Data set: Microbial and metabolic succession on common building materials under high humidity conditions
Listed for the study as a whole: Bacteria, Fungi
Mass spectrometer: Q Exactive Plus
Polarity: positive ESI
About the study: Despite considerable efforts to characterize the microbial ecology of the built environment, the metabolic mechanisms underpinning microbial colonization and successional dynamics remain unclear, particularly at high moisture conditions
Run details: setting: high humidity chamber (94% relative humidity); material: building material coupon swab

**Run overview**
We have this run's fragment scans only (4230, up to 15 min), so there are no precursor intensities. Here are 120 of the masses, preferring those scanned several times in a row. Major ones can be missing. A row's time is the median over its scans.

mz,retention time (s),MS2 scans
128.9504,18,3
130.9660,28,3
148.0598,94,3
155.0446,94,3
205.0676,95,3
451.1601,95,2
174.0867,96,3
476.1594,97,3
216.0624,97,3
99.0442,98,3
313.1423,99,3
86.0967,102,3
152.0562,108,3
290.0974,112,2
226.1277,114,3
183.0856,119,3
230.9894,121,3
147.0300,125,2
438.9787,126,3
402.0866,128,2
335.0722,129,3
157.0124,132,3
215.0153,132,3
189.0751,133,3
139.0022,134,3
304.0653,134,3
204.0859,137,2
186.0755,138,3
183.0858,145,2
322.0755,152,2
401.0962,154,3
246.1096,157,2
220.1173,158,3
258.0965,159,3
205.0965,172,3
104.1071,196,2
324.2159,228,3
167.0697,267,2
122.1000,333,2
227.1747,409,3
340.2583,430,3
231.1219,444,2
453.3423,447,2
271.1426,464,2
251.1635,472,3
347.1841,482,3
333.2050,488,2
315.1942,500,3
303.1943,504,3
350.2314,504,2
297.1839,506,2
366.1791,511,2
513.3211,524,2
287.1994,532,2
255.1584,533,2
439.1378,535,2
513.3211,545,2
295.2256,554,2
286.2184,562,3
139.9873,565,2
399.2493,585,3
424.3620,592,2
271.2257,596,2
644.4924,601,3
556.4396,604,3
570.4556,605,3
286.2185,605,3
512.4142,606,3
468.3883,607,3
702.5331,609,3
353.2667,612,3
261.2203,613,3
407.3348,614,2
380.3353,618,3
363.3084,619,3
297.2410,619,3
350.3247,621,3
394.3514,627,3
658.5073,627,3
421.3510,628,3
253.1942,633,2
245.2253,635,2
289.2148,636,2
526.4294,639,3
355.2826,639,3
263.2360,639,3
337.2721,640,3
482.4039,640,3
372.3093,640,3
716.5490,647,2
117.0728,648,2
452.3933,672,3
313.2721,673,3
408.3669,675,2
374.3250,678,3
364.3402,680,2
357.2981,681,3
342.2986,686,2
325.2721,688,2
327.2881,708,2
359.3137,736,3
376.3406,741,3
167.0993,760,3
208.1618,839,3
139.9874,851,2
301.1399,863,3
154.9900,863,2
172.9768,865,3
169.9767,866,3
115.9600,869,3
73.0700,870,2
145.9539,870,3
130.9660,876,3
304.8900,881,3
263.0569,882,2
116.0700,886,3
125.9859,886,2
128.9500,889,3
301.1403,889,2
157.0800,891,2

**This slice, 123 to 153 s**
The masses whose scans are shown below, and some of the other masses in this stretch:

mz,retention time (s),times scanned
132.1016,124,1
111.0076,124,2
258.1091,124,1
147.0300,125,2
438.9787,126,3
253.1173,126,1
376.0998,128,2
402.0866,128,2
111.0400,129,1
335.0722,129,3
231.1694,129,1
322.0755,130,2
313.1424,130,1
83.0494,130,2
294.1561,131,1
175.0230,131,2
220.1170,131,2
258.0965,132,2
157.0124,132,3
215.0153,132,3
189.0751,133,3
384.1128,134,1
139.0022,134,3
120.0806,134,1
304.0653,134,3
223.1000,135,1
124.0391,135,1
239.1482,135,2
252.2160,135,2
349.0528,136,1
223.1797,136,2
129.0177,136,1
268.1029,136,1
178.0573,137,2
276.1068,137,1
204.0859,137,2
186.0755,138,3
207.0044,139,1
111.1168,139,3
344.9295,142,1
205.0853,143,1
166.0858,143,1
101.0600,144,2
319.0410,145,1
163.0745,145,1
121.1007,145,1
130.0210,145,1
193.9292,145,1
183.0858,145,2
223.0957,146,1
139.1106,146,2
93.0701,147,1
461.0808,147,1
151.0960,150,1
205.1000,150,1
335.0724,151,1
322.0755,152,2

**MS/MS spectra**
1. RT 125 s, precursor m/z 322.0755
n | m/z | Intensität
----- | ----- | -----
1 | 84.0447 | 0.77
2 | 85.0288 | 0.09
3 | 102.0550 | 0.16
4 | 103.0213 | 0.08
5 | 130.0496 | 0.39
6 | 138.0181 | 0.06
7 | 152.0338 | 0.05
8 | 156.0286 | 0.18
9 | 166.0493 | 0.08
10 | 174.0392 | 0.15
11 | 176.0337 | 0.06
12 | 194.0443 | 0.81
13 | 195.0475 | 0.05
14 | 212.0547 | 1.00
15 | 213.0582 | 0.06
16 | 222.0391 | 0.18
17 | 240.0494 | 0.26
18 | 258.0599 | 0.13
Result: C11H16NO10+; most likely C11H15NO10 as [M+H]+. No structure assigned. Likely class: Carboxylic acids and derivatives.

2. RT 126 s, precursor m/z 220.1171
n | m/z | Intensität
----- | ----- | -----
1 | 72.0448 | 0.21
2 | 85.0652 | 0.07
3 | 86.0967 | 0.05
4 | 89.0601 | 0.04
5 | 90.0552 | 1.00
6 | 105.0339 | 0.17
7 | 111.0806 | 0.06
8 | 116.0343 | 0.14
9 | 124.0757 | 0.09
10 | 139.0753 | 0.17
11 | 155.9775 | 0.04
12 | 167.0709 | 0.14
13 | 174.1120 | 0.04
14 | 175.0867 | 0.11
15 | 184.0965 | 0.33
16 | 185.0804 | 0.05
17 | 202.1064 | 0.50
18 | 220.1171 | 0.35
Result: Assigned ions: 202.1064 C9H16NO4+, 184.0965 C9H14NO3+, 139.0753 C8H11O2+, 105.0339 C7H5O+, 90.0552 C3H8NO2+, 72.0448 C3H6NO+. The ion is C9H18NO5+.

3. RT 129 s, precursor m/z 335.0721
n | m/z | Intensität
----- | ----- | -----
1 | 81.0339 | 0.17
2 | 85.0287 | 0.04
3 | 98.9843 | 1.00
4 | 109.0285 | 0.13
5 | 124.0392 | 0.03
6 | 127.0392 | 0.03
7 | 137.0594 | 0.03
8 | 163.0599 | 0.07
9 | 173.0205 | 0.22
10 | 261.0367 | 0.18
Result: Assigned product ions: 173.0205 C3H10O6P+, 98.9843 H4O4P+. C9H20O11P+; most likely C9H19O11P as [M+H]+. No structure assigned. Likely class: Glycerophospholipids.
Possible structures for C9H19O11P [M+H]+ (probability): Glycerylphosphoinositol, O=P(O)(OCC(O)CO)OC1C(O)C(O)C(O)C(O)C1O (39%) | O=P(O)(OCC(O)CO)OC1OC(CO)C(O)C(O)C1O (4%) | O=P(O)(OC(CO)CO)OC1C(O)C(O)C(O)C(O)C1O (in silico) (3%) | something else (54%)

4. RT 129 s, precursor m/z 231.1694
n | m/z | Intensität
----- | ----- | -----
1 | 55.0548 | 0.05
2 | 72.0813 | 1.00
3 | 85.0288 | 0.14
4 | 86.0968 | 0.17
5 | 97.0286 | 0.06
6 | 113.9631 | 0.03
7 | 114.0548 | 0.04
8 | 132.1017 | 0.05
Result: Peaks explained: 132.1017 C6H14NO2+, 86.0968 C5H12N+, 72.0813 C4H10N+, 55.0548 C4H7+. C11H22N2O3, seen as [M+H]+. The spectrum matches ValylIsoleucine, CCC(C)C(NC(=O)C(N)C(C)C)C(=O)O (MSI level 2). Isomers are not excluded. Class: Organic acids and derivatives > Carboxylic acids and derivatives.

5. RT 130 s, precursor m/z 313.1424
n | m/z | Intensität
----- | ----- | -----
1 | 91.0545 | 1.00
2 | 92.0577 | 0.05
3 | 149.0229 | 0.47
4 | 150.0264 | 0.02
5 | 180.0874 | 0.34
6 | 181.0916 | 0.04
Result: Fragments: 149.0229 C8H5O3+, 91.0545 C7H7+. [M+H]+ of C19H20O4: Benzyl butyl phthalate, CCCCOC(=O)c1ccccc1C(=O)OCc1ccccc1, or an isomer much like it. Likely class: Benzene and substituted derivatives.
Possible structures for C19H20O4 [M+H]+ (probability): Benzyl butyl phthalate, CCCCOC(=O)c1ccccc1C(=O)OCc1ccccc1 (47%) | something else (53%)

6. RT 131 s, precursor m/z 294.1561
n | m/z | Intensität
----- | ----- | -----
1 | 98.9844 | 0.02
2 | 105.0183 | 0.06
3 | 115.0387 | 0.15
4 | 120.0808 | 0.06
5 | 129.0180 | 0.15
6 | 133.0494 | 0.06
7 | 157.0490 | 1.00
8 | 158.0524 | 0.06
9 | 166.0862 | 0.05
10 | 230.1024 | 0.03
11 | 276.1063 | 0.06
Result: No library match. No confident formula. Small ions: 133.0494 C5H9O4+, 120.0808 C8H10N+, 115.0387 C5H7O3+, 105.0183 C3H5O4+.

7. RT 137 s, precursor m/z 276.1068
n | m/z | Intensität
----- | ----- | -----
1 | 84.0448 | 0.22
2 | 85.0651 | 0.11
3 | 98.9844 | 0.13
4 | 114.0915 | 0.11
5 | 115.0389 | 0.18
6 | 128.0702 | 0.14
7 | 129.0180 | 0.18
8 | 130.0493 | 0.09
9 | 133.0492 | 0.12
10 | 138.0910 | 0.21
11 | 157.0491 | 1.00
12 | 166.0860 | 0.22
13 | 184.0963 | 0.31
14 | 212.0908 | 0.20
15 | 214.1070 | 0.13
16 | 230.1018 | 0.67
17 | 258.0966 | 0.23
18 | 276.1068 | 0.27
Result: Assigned product ions: 258.0966 C11H16NO6+, 230.1018 C10H16NO5+, 184.0963 C9H14NO3+, 166.0860 C9H12NO2+, 157.0491 C7H9O4+, 84.0448 C4H6NO+. The ion is C11H18NO7+. Likely class: Carboxylic acids and derivatives.

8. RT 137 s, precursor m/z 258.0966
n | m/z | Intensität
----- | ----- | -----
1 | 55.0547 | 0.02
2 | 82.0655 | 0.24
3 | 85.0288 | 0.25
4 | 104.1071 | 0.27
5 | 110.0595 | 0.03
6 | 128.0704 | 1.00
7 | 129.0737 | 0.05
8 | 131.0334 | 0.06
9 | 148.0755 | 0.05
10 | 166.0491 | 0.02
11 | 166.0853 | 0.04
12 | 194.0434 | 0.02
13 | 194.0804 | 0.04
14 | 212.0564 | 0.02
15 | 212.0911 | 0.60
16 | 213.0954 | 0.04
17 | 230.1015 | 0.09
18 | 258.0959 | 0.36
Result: Fragments: 212.0911 C10H14NO4+, 128.0704 C6H10NO2+, 85.0288 C4H5O2+. The ion is C11H16NO6+. Likely class: Carboxylic acids and derivatives.

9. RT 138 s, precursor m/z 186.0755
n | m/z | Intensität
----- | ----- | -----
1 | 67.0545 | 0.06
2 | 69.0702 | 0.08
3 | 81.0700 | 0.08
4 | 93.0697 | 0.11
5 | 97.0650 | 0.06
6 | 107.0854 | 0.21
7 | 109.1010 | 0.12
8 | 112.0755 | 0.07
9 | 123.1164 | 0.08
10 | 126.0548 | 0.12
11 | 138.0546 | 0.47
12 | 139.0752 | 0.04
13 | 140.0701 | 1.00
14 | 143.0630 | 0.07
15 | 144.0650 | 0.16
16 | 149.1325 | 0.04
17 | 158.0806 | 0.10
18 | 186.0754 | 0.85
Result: Assigned ions: 140.0701 C7H10NO2+, 138.0546 C7H8NO2+. The ion is C8H12NO4+.

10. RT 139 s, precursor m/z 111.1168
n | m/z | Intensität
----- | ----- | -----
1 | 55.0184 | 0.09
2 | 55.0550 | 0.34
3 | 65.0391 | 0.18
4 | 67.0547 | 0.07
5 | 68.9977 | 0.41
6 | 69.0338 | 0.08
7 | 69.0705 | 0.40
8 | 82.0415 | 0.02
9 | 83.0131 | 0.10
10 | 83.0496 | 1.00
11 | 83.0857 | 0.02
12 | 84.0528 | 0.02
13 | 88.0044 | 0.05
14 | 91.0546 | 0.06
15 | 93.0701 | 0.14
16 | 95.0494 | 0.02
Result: Assigned product ions: 69.0705 C5H9+, 67.0547 C5H7+, 55.0550 C4H7+. Ion formula probably C8H15+.

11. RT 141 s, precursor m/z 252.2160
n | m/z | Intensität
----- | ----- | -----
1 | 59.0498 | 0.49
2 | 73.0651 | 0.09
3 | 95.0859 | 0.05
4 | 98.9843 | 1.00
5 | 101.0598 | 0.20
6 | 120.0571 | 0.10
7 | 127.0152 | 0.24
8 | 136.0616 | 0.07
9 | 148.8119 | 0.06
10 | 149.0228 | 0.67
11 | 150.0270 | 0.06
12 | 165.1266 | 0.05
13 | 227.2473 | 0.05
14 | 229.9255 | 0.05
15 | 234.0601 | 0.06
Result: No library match. No confident formula.

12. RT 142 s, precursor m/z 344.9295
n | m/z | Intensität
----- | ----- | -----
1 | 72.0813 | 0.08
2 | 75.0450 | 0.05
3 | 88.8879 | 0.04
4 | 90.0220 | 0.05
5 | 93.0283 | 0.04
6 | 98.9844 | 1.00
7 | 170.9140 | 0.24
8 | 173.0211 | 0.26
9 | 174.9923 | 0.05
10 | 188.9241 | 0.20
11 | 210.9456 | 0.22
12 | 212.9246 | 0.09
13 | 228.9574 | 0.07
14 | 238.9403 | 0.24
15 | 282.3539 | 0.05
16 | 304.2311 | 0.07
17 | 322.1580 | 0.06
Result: Likely inorganic or metal-containing ion.

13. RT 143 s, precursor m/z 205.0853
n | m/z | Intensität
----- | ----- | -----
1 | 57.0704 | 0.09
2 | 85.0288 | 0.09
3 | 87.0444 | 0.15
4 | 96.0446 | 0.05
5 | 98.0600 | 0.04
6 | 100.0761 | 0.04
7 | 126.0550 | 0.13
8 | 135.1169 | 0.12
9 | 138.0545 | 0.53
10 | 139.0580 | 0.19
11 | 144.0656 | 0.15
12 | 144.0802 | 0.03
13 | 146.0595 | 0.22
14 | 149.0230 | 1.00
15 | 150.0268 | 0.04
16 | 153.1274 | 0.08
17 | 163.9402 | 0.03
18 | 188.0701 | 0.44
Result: Fragments: 149.0230 C8H5O3+, 87.0444 C4H7O2+, 85.0288 C4H5O2+, 57.0704 C4H9+. Ion formula probably C12H13O3+. Some main peaks are unassigned, so the spectrum may be mixed.

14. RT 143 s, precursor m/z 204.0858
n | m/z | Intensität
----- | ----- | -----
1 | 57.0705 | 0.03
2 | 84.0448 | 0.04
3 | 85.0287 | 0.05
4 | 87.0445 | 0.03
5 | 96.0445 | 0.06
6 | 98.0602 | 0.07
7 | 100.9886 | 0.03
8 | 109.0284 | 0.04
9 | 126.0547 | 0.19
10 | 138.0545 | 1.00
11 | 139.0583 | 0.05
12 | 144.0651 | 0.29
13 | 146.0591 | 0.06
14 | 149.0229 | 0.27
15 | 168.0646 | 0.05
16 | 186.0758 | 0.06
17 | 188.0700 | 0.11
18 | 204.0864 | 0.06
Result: Fragment formulas: 186.0758 C8H12NO4+, 144.0651 C6H10NO3+, 138.0545 C7H8NO2+, 126.0547 C6H8NO2+, 98.0602 C5H8NO+, 96.0445 C5H6NO+. [M+H-H2O]+ of C8H15NO6; probably N-acetylglucosamine, CC(=O)NC1C(O)OC(CO)C(O)C1O or a near isomer. Likely class: Organooxygen compounds.
Possible structures for C8H15NO6 [M+H-H2O]+ (probability): N-acetylglucosamine, CC(=O)NC1C(O)OC(CO)C(O)C1O (28%) | N-Acetyl-D-Mannosamine, CC(=O)NC(C=O)C(O)C(O)C(O)CO (5%) | something else (67%)

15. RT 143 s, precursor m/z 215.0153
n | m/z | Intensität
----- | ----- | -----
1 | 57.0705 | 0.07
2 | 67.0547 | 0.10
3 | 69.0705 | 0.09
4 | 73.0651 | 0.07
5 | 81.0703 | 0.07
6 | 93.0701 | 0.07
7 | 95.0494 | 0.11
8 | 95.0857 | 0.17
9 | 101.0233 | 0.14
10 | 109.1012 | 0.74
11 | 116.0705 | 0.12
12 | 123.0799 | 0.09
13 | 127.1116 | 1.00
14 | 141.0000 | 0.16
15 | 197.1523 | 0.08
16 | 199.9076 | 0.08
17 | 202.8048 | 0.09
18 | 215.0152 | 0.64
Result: Ion formula probably C6H8NaO7+. This ion alone may not settle the call. Some main peaks are unassigned, so the spectrum may be mixed.

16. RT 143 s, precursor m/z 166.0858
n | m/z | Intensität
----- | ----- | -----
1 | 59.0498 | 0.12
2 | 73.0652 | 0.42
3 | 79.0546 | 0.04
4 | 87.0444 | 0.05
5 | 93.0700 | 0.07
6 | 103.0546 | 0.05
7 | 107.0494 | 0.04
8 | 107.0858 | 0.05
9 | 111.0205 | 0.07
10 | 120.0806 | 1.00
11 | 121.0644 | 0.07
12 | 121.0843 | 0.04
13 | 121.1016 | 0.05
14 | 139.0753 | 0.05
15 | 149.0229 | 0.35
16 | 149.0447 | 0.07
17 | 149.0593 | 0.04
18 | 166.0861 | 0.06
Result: Fragments: 120.0806 C8H10N+, 73.0652 C4H9O+. [M+H]+ of C9H11NO2, probably Phenylalanine, NC(Cc1ccccc1)C(=O)O.
Possible structures for C9H11NO2 [M+H]+ (probability): Phenylalanine, NC(Cc1ccccc1)C(=O)O (84%) | something else (16%)

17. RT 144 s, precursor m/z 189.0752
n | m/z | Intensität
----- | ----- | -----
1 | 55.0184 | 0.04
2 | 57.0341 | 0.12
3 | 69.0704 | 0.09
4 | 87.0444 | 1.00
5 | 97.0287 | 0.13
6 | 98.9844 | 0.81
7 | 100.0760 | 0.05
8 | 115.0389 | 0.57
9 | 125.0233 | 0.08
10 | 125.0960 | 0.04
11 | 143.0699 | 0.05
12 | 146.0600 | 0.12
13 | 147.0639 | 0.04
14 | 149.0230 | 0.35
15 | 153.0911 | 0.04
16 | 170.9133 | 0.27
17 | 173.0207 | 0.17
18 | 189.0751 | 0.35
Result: Assigned product ions: 115.0389 C5H7O3+, 97.0287 C5H5O2+, 87.0444 C4H7O2+. Ion formula probably C8H13O5+.

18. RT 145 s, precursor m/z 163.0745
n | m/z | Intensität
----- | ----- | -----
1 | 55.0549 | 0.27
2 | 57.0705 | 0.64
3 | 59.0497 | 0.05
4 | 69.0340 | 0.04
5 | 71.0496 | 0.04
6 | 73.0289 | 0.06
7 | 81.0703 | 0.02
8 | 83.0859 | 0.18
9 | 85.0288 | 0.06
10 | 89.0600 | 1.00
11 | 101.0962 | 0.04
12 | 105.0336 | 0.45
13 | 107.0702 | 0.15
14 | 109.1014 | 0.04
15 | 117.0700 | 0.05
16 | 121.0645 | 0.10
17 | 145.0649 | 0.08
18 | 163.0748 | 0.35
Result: Assigned product ions: 121.0645 C8H9O+, 105.0336 C7H5O+, 55.0549 C4H7+. The ion is C10H11O2+.

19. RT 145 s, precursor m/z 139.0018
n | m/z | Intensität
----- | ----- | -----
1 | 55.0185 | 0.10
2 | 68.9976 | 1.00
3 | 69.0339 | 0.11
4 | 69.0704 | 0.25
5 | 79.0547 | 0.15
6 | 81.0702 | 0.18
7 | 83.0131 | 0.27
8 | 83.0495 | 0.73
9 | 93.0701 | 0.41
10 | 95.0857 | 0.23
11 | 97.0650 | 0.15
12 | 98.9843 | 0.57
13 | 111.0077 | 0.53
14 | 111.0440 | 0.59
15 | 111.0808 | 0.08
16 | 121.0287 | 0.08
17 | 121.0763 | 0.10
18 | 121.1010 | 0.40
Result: Ion formula probably C6H3O4+. This scan alone may not settle the call. Some main peaks are unassigned, so the spectrum may be mixed.

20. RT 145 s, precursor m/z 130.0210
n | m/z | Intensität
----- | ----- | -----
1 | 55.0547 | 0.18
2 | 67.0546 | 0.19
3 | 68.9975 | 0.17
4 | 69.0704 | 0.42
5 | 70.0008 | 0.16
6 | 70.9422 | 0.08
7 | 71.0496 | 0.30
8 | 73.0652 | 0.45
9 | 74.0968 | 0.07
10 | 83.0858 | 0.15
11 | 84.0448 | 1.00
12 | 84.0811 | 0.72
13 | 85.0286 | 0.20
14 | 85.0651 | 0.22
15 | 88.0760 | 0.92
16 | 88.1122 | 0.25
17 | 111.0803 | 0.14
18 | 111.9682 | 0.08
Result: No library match. No confident formula. Losses from the precursor: C2H4O2 to 70.0008. Small ions: 84.0448 C4H6NO+. Commonly read as 84.0448 (glutamate or glutamine fragment), though other structures fit.

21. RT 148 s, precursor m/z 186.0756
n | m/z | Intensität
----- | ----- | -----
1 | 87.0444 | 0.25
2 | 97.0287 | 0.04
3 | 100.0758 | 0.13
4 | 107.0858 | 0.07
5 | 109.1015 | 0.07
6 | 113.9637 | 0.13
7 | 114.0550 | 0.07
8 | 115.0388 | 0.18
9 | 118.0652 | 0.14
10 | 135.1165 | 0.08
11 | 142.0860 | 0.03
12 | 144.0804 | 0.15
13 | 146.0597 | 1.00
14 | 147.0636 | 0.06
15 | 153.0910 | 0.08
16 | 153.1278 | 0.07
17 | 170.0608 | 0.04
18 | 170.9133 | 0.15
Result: Appears at about the same time as scan 14, and together they fit one molecule, C8H15NO6, as [M+H-H2O]+ there and [M+H-2H2O]+ here. So this ion is probably C8H12NO4+.

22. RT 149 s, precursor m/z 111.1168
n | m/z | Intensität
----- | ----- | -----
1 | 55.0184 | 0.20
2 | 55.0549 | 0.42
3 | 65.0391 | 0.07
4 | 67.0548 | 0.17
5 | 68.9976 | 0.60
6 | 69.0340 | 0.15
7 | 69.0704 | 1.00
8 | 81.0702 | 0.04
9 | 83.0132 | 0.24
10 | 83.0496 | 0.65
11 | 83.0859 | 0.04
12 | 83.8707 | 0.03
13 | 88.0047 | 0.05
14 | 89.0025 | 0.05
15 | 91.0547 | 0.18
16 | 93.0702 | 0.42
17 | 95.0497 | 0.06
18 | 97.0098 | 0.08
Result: Fragment formulas: 69.0704 C5H9+, 67.0548 C5H7+, 55.0549 C4H7+. Ion formula probably C8H15+.

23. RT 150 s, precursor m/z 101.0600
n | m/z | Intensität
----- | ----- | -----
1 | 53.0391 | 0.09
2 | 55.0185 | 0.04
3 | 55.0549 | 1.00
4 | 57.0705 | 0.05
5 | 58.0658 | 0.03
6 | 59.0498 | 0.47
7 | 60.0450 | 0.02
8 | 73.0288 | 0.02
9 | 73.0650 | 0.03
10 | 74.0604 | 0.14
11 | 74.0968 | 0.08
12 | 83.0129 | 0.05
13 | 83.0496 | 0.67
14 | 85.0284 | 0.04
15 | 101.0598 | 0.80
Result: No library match. No confident formula. Losses from the precursor: H2O to 83.0496, C2H2O to 59.0498, CH2O2 to 55.0549. Small ions: 83.0496 C5H7O+, 59.0498 C3H7O+, 53.0391 C4H5+.

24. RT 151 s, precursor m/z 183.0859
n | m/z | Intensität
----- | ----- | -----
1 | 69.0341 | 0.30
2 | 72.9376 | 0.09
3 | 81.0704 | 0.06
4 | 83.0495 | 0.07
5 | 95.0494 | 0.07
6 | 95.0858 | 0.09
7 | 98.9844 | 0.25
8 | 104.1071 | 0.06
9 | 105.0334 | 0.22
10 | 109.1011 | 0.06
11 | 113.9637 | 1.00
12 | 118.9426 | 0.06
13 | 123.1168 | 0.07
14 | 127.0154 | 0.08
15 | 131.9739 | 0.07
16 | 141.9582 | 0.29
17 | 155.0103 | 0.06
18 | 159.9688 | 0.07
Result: The ion is C6H15O6+. Some main peaks are unassigned, so the spectrum may be mixed.

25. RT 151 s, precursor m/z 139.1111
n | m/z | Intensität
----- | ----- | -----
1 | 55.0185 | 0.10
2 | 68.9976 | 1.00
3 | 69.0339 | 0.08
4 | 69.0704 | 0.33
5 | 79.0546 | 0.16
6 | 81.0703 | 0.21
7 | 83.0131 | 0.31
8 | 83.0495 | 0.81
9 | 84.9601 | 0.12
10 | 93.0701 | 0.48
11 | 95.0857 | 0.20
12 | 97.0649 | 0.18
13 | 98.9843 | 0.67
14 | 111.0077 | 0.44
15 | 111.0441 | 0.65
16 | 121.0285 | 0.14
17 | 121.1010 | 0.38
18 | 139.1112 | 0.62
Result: Fragments: 121.1010 C9H13+, 93.0701 C7H9+, 83.0495 C5H7O+, 69.0704 C5H9+. C9H15O+; most likely C9H14O as [M+H]+. No structure assigned.

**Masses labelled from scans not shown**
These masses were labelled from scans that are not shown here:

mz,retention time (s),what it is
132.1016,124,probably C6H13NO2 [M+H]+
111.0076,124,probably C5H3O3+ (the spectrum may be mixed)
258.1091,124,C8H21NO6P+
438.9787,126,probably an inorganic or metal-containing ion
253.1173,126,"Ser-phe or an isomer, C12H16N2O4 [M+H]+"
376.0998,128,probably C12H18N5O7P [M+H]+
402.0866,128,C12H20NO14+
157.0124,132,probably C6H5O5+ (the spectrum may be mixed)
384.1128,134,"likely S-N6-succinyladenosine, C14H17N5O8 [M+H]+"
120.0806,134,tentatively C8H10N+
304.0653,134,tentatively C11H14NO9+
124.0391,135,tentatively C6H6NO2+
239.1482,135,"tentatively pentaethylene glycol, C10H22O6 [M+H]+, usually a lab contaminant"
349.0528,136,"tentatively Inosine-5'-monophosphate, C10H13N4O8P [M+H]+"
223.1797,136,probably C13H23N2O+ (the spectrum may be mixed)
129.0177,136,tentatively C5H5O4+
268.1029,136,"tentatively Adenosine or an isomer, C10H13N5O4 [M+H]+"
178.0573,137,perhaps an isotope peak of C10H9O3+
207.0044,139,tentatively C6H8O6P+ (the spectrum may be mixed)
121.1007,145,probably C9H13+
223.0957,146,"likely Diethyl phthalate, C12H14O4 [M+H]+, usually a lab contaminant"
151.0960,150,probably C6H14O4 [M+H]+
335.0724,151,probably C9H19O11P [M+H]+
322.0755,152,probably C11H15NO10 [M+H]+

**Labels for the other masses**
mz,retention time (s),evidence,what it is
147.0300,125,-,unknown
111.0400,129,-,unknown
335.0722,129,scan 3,probably C9H19O11P [M+H]+
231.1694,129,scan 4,"putatively ValylIsoleucine or an isomer, C11H22N2O3 [M+H]+"
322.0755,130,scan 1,probably C11H15NO10 [M+H]+
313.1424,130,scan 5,"Benzyl butyl phthalate or an isomer, C19H20O4 [M+H]+, usually a lab contaminant"
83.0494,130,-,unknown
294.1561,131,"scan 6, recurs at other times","unknown (perhaps background, or a peak's tail)"
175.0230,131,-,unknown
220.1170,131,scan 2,C9H18NO5+
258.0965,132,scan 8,C11H16NO6+
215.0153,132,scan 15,tentatively C6H8NaO7+ (the spectrum may be mixed)
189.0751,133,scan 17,tentatively C8H13O5+
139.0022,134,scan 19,tentatively C6H3O4+ (the spectrum may be mixed)
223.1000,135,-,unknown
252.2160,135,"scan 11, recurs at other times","unknown (perhaps background, or a peak's tail)"
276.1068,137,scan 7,C11H18NO7+
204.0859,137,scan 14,"likely N-acetylglucosamine or an isomer, C8H15NO6 [M+H-H2O]+"
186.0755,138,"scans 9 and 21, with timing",probably [M+H-2H2O]+ of the molecule that gives 204.0859 (likely N-acetylglucosamine or an isomer)
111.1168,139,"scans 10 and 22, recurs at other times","tentatively C8H15+ (perhaps background, or a peak's tail)"
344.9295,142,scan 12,probably an inorganic or metal-containing ion
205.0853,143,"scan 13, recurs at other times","tentatively C12H13O3+ (the spectrum may be mixed) (perhaps background, or a peak's tail)"
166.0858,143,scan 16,"likely Phenylalanine, C9H11NO2 [M+H]+"
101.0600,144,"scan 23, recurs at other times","unknown (perhaps background, or a peak's tail)"
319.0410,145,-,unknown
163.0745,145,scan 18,probably C10H11O2+
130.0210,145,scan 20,unknown
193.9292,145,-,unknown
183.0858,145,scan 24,probably C6H15O6+ (the spectrum may be mixed)
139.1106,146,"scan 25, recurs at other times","probably C9H14O [M+H]+ (perhaps background, or a peak's tail)"
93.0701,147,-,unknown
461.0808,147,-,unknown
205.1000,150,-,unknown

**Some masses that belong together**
- At 137 s, 2 masses probably come from one molecule, likely N-acetylglucosamine or an isomer (C8H15NO6): 204.0859 [M+H-H2O]+ and 186.0755 [M+H-2H2O]+.